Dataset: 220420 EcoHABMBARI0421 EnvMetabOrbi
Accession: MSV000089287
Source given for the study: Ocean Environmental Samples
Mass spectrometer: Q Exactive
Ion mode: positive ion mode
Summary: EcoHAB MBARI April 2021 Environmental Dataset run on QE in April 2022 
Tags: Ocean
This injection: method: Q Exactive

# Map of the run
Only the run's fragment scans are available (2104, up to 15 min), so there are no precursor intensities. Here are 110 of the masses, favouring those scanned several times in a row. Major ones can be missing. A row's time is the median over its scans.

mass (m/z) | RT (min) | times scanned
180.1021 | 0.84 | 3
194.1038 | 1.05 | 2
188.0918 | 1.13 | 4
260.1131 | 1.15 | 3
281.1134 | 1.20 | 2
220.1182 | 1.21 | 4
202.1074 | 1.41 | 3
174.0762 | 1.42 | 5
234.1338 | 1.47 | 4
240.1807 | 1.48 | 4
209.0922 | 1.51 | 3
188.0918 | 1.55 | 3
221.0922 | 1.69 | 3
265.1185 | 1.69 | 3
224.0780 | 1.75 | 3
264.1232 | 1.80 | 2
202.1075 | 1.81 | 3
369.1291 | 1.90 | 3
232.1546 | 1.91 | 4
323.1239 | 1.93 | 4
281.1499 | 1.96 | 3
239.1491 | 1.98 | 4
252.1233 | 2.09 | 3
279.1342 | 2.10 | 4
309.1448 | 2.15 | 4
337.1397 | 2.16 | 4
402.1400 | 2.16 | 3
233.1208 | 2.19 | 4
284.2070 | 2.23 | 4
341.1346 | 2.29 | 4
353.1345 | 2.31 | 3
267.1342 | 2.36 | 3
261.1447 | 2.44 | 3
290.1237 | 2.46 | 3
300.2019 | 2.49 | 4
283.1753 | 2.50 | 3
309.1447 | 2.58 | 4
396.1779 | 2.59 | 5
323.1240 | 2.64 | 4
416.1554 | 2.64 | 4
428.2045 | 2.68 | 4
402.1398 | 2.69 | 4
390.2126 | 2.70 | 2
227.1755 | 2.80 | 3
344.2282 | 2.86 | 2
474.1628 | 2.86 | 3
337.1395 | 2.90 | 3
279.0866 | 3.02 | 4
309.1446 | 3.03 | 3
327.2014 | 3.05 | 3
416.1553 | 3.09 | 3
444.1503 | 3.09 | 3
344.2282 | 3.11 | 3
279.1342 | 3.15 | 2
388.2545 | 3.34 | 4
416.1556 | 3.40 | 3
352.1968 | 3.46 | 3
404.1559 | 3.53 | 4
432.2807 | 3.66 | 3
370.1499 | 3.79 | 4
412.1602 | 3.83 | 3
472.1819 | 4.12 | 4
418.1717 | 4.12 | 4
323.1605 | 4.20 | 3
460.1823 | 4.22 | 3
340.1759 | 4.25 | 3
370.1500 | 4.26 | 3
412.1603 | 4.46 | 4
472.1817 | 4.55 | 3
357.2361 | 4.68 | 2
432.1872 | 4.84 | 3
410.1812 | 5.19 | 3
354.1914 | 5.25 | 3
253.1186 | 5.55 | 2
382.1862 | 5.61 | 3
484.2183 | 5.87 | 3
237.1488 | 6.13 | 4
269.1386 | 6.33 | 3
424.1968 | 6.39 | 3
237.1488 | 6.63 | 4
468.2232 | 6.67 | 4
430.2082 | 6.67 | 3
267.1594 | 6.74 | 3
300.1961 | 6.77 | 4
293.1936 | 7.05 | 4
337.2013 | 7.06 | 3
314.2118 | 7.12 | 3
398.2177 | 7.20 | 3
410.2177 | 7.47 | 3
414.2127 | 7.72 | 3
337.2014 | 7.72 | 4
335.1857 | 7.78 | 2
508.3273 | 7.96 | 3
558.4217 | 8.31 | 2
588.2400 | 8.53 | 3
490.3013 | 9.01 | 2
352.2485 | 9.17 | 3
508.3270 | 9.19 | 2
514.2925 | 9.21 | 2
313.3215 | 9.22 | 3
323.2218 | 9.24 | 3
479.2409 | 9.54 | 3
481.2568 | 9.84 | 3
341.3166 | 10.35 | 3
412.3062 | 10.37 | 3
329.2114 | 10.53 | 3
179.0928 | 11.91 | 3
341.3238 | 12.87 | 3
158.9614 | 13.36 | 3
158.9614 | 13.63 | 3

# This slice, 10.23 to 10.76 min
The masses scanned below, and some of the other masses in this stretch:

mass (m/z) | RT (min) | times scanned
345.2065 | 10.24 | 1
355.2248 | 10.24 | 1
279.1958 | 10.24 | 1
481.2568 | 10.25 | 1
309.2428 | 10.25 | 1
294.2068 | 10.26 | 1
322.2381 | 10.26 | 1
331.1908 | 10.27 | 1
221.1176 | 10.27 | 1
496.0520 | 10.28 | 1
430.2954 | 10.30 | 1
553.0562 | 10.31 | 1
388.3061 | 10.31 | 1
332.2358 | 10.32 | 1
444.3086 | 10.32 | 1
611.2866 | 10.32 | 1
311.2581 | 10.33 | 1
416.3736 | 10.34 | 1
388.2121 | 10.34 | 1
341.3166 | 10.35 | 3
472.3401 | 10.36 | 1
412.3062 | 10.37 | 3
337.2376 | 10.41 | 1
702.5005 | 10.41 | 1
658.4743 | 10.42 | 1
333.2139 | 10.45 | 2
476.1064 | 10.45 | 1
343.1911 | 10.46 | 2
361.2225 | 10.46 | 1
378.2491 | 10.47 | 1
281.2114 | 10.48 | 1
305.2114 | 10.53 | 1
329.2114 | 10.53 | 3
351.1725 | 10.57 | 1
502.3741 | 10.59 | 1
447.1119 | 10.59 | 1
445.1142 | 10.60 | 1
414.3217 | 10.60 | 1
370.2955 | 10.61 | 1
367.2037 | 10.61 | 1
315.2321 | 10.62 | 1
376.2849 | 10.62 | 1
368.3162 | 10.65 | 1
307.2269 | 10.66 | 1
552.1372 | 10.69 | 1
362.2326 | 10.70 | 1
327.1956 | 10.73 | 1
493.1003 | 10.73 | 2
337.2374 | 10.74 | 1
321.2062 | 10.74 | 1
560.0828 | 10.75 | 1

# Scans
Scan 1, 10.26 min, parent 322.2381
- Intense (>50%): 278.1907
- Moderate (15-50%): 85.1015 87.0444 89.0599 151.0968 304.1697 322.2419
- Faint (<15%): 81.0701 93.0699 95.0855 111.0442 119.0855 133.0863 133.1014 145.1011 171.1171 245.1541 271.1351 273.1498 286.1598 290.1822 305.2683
Ion C19H32NO3+, likely [M+NH4]+ of C19H28O3; structure open. Some main peaks are unassigned, so the spectrum may be mixed.

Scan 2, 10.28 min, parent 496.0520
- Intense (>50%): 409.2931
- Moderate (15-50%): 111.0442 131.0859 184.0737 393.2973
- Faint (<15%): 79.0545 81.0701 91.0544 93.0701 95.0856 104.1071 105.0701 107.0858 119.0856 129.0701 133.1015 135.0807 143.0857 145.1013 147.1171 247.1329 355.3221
Fragments with one fitting formula: 147.1171 C11H15+, 145.1013 C11H13+, 143.0857 C11H11+, 135.0807 C9H11O+, 133.1015 C10H13+, 131.0859 C10H11+, 129.0701 C10H9+, 119.0856 C9H11+, 111.0442 C6H7O2+, 107.0858 C8H11+, 105.0701 C8H9+, 104.1071 C5H14NO+, 95.0856 C7H11+, 93.0701 C7H9+, 91.0544 C7H7+, 81.0701 C6H9+, 79.0545 C6H7+.

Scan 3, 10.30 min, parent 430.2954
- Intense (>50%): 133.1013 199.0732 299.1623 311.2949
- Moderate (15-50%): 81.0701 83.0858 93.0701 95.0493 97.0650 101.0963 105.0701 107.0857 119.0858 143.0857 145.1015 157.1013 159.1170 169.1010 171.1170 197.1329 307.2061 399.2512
The ion is C26H40NO4+. Confidence 0.96.
Peak formulas, by exact mass: 81.0701 C6H9+; 83.0858 C6H11+; 93.0701 C7H9+; 95.0493 C6H7O+; 97.0650 C6H9O+; 101.0963 C6H13O+; 105.0701 C8H9+; 107.0857 C8H11+; 119.0858 C9H11+; 133.1013 C10H13+; 143.0857 C11H11+; 145.1015 C11H13+; 157.1013 C12H13+; 159.1170 C12H15+; 169.1010 C13H13+; 171.1170 C13H15+; 197.1329 C15H17+

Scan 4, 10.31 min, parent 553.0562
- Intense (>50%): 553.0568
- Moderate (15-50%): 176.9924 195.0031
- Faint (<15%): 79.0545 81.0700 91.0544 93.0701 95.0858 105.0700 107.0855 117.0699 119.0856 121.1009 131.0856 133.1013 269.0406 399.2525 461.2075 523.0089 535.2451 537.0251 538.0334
Fragments with one fitting formula: 133.1013 C10H13+, 131.0856 C10H11+, 121.1009 C9H13+, 119.0856 C9H11+, 117.0699 C9H9+, 107.0855 C8H11+, 105.0700 C8H9+, 95.0858 C7H11+, 93.0701 C7H9+, 91.0544 C7H7+, 81.0700 C6H9+, 79.0545 C6H7+.

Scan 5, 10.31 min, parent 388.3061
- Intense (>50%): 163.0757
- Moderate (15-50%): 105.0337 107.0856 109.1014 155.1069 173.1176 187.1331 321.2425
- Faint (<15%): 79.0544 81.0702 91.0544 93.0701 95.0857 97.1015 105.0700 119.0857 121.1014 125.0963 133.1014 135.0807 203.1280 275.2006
Tentative composition C21H42NO5+. Confidence 0.82.
Peak formulas, by exact mass: 79.0544 C6H7+; 81.0702 C6H9+; 91.0544 C7H7+; 93.0701 C7H9+; 95.0857 C7H11+; 97.1015 C7H13+; 105.0337 C7H5O+; 105.0700 C8H9+; 107.0856 C8H11+; 109.1014 C8H13+; 119.0857 C9H11+; 121.1014 C9H13+; 125.0963 C8H13O+; 133.1014 C10H13+; 135.0807 C9H11O+; 155.1069 C9H15O2+; 163.0757 C10H11O2+; 173.1176 C9H17O3+; 187.1331 C10H19O3+; 203.1280 C10H19O4+; 275.2006 C18H27O2+; 321.2425 C20H33O3+

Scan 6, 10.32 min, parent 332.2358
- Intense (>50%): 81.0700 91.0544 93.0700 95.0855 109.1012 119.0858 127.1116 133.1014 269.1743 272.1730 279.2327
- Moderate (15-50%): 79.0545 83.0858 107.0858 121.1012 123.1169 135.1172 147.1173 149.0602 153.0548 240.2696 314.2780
Fragments with one fitting formula: 147.1173 C11H15+, 135.1172 C10H15+, 133.1014 C10H13+, 127.1116 C8H15O+, 123.1169 C9H15+, 121.1012 C9H13+, 119.0858 C9H11+, 109.1012 C8H13+, 107.0858 C8H11+, 95.0855 C7H11+, 93.0700 C7H9+, 91.0544 C7H7+, 83.0858 C6H11+, 81.0700 C6H9+, 79.0545 C6H7+. Commonly read as 91.0544 (benzyl or tropylium), though other structures fit.

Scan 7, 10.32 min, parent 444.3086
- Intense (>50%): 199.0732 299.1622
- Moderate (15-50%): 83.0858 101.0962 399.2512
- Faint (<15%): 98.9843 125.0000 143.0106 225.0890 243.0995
Ion C20H47NO7P+, likely [M+NH4]+ of C20H43O7P; structure open. Confidence 0.85.
Peak formulas, by exact mass: 83.0858 C6H11+; 98.9843 H4O4P+; 101.0962 C6H13O+; 143.0106 C2H8O5P+; 199.0732 C6H16O5P+; 299.1622 C12H28O6P+; 399.2512 C18H40O7P+ loss of C2H7N
Chance of each structure for C20H43O7P [M+NH4]+: 0.10 CCCCCCOCCOP(=O)(OCCOCCCC)OCCOCCCC (in silico); 0.90 other

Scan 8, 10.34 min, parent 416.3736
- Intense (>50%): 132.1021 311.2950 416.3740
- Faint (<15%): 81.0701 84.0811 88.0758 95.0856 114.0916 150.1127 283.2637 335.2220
[M+H]+ of C24H49NO4; a weak lead is CCCCCCCCCCCCCCCCCC(=O)OCCN(CCO)CCO or something close to it. Confidence 0.64.
Peak formulas, by exact mass: 88.0758 C4H10NO+; 114.0916 C6H12NO+; 132.1021 C6H14NO2+; 311.2950 C20H39O2+; 416.3740 precursor

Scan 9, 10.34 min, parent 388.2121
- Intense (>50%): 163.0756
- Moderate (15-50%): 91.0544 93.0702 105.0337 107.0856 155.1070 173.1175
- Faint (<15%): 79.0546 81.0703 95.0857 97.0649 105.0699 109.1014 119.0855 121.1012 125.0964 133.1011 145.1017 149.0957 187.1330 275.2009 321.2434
Ion C22H30NO5+, likely [M+NH4]+ of C22H26O5; structure open. Confidence 0.71.
Peak formulas, by exact mass: 79.0546 C6H7+; 81.0703 C6H9+; 91.0544 C7H7+; 93.0702 C7H9+; 95.0857 C7H11+; 97.0649 C6H9O+; 105.0337 C7H5O+; 105.0699 C8H9+; 107.0856 C8H11+; 109.1014 C8H13+; 119.0855 C9H11+; 121.1012 C9H13+; 125.0964 C8H13O+; 133.1011 C10H13+; 145.1017 C11H13+; 149.0957 C10H13O+; 155.1070 C9H15O2+; 163.0756 C10H11O2+; 173.1175 C9H17O3+; 187.1330 C10H19O3+; 275.2009 C18H27O2+

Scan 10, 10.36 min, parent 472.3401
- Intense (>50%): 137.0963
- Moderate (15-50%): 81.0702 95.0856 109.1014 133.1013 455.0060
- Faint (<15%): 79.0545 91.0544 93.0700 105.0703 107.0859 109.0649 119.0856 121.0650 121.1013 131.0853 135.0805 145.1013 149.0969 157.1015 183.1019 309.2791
Fragments with one fitting formula: 157.1015 C12H13+, 145.1013 C11H13+, 137.0963 C9H13O+, 135.0805 C9H11O+, 133.1013 C10H13+, 131.0853 C10H11+, 121.1013 C9H13+, 121.0650 C8H9O+, 119.0856 C9H11+, 109.1014 C8H13+, 109.0649 C7H9O+, 107.0859 C8H11+, 105.0703 C8H9+, 95.0856 C7H11+, 93.0700 C7H9+, 91.0544 C7H7+, 81.0702 C6H9+, 79.0545 C6H7+.

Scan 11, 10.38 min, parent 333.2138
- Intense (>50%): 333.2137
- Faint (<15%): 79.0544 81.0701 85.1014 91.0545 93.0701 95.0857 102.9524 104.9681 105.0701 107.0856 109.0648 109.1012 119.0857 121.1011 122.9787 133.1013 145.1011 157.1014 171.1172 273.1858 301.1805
Fragments with one fitting formula: 133.1013 C10H13+, 121.1011 C9H13+, 119.0857 C9H11+, 109.1012 C8H13+, 109.0648 C7H9O+, 107.0856 C8H11+, 105.0701 C8H9+, 95.0857 C7H11+, 93.0701 C7H9+, 91.0545 C7H7+, 85.1014 C6H13+, 81.0701 C6H9+, 79.0544 C6H7+.

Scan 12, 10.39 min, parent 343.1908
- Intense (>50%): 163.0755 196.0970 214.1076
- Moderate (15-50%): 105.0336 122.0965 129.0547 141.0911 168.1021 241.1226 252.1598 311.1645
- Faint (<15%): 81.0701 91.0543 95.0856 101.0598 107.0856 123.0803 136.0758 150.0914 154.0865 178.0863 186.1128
The ion is C21H27O4+. This scan alone may not settle the call. Some main peaks are unassigned, so the spectrum may be mixed.

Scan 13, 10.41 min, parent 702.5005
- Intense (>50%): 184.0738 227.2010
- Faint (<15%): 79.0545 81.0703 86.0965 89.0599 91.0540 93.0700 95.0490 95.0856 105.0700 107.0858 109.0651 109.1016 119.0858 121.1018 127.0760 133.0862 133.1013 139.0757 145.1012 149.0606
Fragments with one fitting formula: 145.1012 C11H13+, 139.0757 C8H11O2+, 133.1013 C10H13+, 133.0862 C6H13O3+, 109.1016 C8H13+, 109.0651 C7H9O+, 107.0858 C8H11+, 105.0700 C8H9+, 95.0856 C7H11+, 93.0700 C7H9+, 89.0599 C4H9O2+, 86.0965 C5H12N+, 81.0703 C6H9+, 79.0545 C6H7+.

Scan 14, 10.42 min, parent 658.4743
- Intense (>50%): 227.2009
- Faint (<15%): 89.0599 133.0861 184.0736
Likely CCCCCCCCCCCC(=O)OCCOCCOCCOCCOCCOCCOCCOCCOCCOCCO or a close isomer (C32H64O12, [M+NH4]+). Confidence 0.74. Likely class: Fatty Acyls.
Peak formulas, by exact mass: 89.0599 C4H9O2+; 133.0861 C6H13O3+; 227.2009 C14H27O2+

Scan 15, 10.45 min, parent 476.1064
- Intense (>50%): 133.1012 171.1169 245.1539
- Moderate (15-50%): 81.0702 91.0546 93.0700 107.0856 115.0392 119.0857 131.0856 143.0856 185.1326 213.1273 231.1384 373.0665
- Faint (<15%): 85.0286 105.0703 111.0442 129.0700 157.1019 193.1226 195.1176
Fragments with one fitting formula: 171.1169 C13H15+, 143.0856 C11H11+, 133.1012 C10H13+, 131.0856 C10H11+, 129.0700 C10H9+, 119.0857 C9H11+, 115.0392 C5H7O3+, 111.0442 C6H7O2+, 107.0856 C8H11+, 105.0703 C8H9+, 93.0700 C7H9+, 91.0546 C7H7+, 85.0286 C4H5O2+, 81.0702 C6H9+. Commonly read as 91.0546 (benzyl or tropylium), though other structures fit.

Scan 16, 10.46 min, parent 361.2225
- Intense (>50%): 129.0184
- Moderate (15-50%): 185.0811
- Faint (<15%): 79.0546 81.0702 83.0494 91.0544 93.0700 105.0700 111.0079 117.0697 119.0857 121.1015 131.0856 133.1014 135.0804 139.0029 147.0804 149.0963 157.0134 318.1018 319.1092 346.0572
[M+H]+ of C18H32O7; a weak lead is Tributyl citrate, CCCCOC(=O)CC(O)(CC(=O)OCCCC)C(=O)OCCCC or something close to it. Confidence 0.67.
Peak formulas, by exact mass: 83.0494 C5H7O+; 91.0544 C7H7+; 93.0700 C7H9+; 105.0700 C8H9+; 111.0079 C5H3O3+; 119.0857 C9H11+; 129.0184 C5H5O4+; 131.0856 C10H11+; 157.0134 C6H5O5+; 185.0811 C9H13O4+

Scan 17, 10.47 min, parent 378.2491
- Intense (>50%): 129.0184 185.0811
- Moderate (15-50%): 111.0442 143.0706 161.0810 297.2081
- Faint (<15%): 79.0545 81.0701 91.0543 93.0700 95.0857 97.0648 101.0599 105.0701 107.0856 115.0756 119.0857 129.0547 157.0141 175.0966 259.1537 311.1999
Comes out with scan 16, and the two masses fit one molecule, C18H32O7, as [M+H]+ there and [M+NH4]+ here. Tentatively Tributyl citrate, CCCCOC(=O)CC(O)(CC(=O)OCCCC)C(=O)OCCCC (C18H32O7, [M+NH4]+). Confidence 0.58. Likely class: Carboxylic acids and derivatives.
Peak formulas, by exact mass: 79.0545 C6H7+; 81.0701 C6H9+; 91.0543 C7H7+; 93.0700 C7H9+; 95.0857 C7H11+; 97.0648 C6H9O+; 101.0599 C5H9O2+; 105.0701 C8H9+; 107.0856 C8H11+; 111.0442 C6H7O2+; 115.0756 C6H11O2+; 119.0857 C9H11+; 129.0184 C5H5O4+; 129.0547 C6H9O3+; 143.0706 C7H11O3+; 157.0141 C6H5O5+; 161.0810 C7H13O4+; 175.0966 C8H15O4+; 185.0811 C9H13O4+; 259.1537 C13H23O5+
Chance of each structure for C18H32O7 [M+NH4]+: 0.58 Tributyl citrate, CCCCOC(=O)CC(O)(CC(=O)OCCCC)C(=O)OCCCC; 0.10 tris(2-methylpropyl) 2-hydroxypropane-1,2,3-tricarboxylate, CC(C)COC(=O)CC(O)(CC(=O)OCC(C)C)C(=O)OCC(C)C; 0.04 CCCCOC(=O)CC(O)(CC(=O)OCC(C)C)C(=O)OCC(C)C; 0.28 other

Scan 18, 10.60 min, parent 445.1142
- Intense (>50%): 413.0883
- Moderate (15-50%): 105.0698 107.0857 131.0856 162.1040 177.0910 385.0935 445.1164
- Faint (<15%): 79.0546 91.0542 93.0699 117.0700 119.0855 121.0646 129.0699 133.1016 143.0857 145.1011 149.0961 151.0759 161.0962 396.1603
Neutral losses: CH4O to 413.0883, C2H4O2 to 385.0935. Ranked ion formulas (unconfirmed): C22H21O10+ 0.58; C23H17N4O6+ 0.29. Assuming C22H21O10+: fragment formulas: 413.0883 C21H17O9+, 177.0910 C11H13O2+, 161.0962 C11H13O+, 151.0759 C9H11O2+, 149.0961 C10H13O+, 145.1011 C11H13+, 143.0857 C11H11+, 133.1016 C10H13+, 131.0856 C10H11+, 129.0699 C10H9+, 121.0646 C8H9O+, 119.0855 C9H11+, 117.0700 C9H9+, 107.0857 C8H11+, 105.0698 C8H9+, 93.0699 C7H9+, 91.0542 C7H7+, 79.0546 C6H7+.

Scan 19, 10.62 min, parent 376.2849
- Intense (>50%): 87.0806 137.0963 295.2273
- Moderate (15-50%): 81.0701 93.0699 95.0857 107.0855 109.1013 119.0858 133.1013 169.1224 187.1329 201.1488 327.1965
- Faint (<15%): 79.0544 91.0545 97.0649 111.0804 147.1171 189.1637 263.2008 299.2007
The ion is C23H38NO3+. Confidence 0.96.
Peak formulas, by exact mass: 79.0544 C6H7+; 81.0701 C6H9+; 87.0806 C5H11O+; 91.0545 C7H7+; 93.0699 C7H9+; 95.0857 C7H11+; 97.0649 C6H9O+; 107.0855 C8H11+; 109.1013 C8H13+; 111.0804 C7H11O+; 119.0858 C9H11+; 133.1013 C10H13+; 137.0963 C9H13O+; 147.1171 C11H15+; 169.1224 C10H17O2+; 187.1329 C10H19O3+; 189.1637 C14H21+; 201.1488 C11H21O3+; 263.2008 C17H27O2+; 295.2273 C18H31O3+ loss of C5H7N; 299.2007 C20H27O2+

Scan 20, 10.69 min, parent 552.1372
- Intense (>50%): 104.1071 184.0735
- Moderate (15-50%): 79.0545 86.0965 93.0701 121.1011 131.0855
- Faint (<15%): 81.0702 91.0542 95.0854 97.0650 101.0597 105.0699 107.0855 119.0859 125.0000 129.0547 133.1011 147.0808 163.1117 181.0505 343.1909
Fragments with one fitting formula: 163.1117 C11H15O+, 133.1011 C10H13+, 131.0855 C10H11+, 129.0547 C6H9O3+, 121.1011 C9H13+, 119.0859 C9H11+, 107.0855 C8H11+, 105.0699 C8H9+, 104.1071 C5H14NO+, 101.0597 C5H9O2+, 97.0650 C6H9O+, 95.0854 C7H11+, 93.0701 C7H9+, 91.0542 C7H7+, 86.0965 C5H12N+, 81.0702 C6H9+, 79.0545 C6H7+. Commonly read as 104.1071 (choline), though other structures fit.

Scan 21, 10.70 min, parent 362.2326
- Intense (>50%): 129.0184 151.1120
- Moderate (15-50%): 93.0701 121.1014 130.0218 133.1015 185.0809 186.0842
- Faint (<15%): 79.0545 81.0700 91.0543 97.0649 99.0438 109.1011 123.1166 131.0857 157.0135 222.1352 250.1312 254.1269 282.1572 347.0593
Ion C21H32NO4+, likely [M+NH4]+ of C21H28O4; structure open. Confidence 0.95.
Peak formulas, by exact mass: 79.0545 C6H7+; 81.0700 C6H9+; 91.0543 C7H7+; 93.0701 C7H9+; 97.0649 C6H9O+; 99.0438 C5H7O2+; 109.1011 C8H13+; 121.1014 C9H13+; 123.1166 C9H15+; 129.0184 C5H5O4+; 131.0857 C10H11+; 133.1015 C10H13+; 151.1120 C10H15O+; 185.0809 C9H13O4+

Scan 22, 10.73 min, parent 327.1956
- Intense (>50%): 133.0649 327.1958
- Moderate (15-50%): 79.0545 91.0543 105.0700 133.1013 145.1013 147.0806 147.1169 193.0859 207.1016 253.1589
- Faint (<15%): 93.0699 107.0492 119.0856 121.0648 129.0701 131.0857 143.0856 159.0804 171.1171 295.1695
The ion is C21H27O3+. Confidence 1.00.
Peak formulas, by exact mass: 79.0545 C6H7+; 91.0543 C7H7+; 93.0699 C7H9+; 105.0700 C8H9+; 107.0492 C7H7O+; 119.0856 C9H11+; 121.0648 C8H9O+; 129.0701 C10H9+; 131.0857 C10H11+; 133.0649 C9H9O+; 133.1013 C10H13+; 143.0856 C11H11+; 145.1013 C11H13+; 147.0806 C10H11O+; 147.1169 C11H15+; 159.0804 C11H11O+; 171.1171 C13H15+; 193.0859 C11H13O3+; 207.1016 C12H15O3+; 253.1589 C18H21O+ loss of C3H6O2; 295.1695 C20H23O2+ loss of CH4O; 327.1958 precursor

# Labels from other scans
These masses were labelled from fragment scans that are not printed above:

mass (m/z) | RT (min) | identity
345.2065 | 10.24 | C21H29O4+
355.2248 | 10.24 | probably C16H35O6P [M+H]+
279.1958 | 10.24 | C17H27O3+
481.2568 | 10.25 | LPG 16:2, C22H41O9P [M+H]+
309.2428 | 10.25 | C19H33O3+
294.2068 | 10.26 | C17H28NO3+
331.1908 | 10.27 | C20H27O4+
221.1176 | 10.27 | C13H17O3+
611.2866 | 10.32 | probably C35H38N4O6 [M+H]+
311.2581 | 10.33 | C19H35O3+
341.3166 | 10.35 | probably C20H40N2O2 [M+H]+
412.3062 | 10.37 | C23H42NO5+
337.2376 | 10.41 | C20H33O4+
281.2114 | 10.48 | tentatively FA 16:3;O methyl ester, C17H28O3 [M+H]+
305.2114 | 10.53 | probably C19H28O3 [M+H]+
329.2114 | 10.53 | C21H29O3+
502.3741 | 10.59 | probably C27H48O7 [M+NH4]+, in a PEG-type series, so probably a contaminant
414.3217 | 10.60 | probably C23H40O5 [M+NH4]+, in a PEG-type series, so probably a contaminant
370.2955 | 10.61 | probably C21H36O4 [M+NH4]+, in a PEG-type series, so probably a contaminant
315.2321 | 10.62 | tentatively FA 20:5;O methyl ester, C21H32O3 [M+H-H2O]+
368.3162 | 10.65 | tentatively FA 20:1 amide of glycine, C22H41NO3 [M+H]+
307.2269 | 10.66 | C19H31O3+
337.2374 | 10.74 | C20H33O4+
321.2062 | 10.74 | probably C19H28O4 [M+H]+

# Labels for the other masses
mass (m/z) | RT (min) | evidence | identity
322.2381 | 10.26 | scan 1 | probably C19H28O3 [M+NH4]+ (the spectrum may be mixed)
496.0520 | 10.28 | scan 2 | unknown
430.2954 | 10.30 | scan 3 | C26H40NO4+
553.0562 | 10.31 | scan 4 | unknown
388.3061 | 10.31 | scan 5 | tentatively C21H42NO5+
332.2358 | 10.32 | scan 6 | unknown
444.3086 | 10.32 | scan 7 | probably C20H43O7P [M+NH4]+
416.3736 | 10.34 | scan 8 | tentatively CCCCCCCCCCCCCCCCCC(=O)OCCN(CCO)CCO or an isomer, C24H49NO4 [M+H]+, usually a lab contaminant
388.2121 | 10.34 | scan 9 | probably C22H26O5 [M+NH4]+
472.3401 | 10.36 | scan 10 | unknown
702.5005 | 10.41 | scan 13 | unknown
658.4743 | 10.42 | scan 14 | likely CCCCCCCCCCCC(=O)OCCOCCOCCOCCOCCOCCOCCOCCOCCOCCO or an isomer, C32H64O12 [M+NH4]+, usually a lab contaminant
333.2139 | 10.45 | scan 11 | unknown
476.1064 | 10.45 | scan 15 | unknown
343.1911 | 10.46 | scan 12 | probably C21H27O4+ (the spectrum may be mixed)
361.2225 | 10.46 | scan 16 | tentatively Tributyl citrate or an isomer, C18H32O7 [M+H]+, usually a lab contaminant
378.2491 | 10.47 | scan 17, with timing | probably [M+NH4]+ of the molecule that gives 361.2225 (tentatively Tributyl citrate or an isomer), usually a lab contaminant
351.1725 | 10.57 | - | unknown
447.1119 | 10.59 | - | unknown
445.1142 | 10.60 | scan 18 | unknown
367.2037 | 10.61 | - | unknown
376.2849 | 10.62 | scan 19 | C23H38NO3+
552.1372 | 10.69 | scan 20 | unknown
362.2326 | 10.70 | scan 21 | probably C21H28O4 [M+NH4]+
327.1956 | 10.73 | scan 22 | C21H27O3+
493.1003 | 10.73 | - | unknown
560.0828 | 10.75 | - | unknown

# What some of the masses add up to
- At 10.46 min, 2 masses probably come from one molecule, tentatively Tributyl citrate or an isomer (C18H32O7), usually a lab contaminant: 361.2225 [M+H]+ and 378.2491 [M+NH4]+.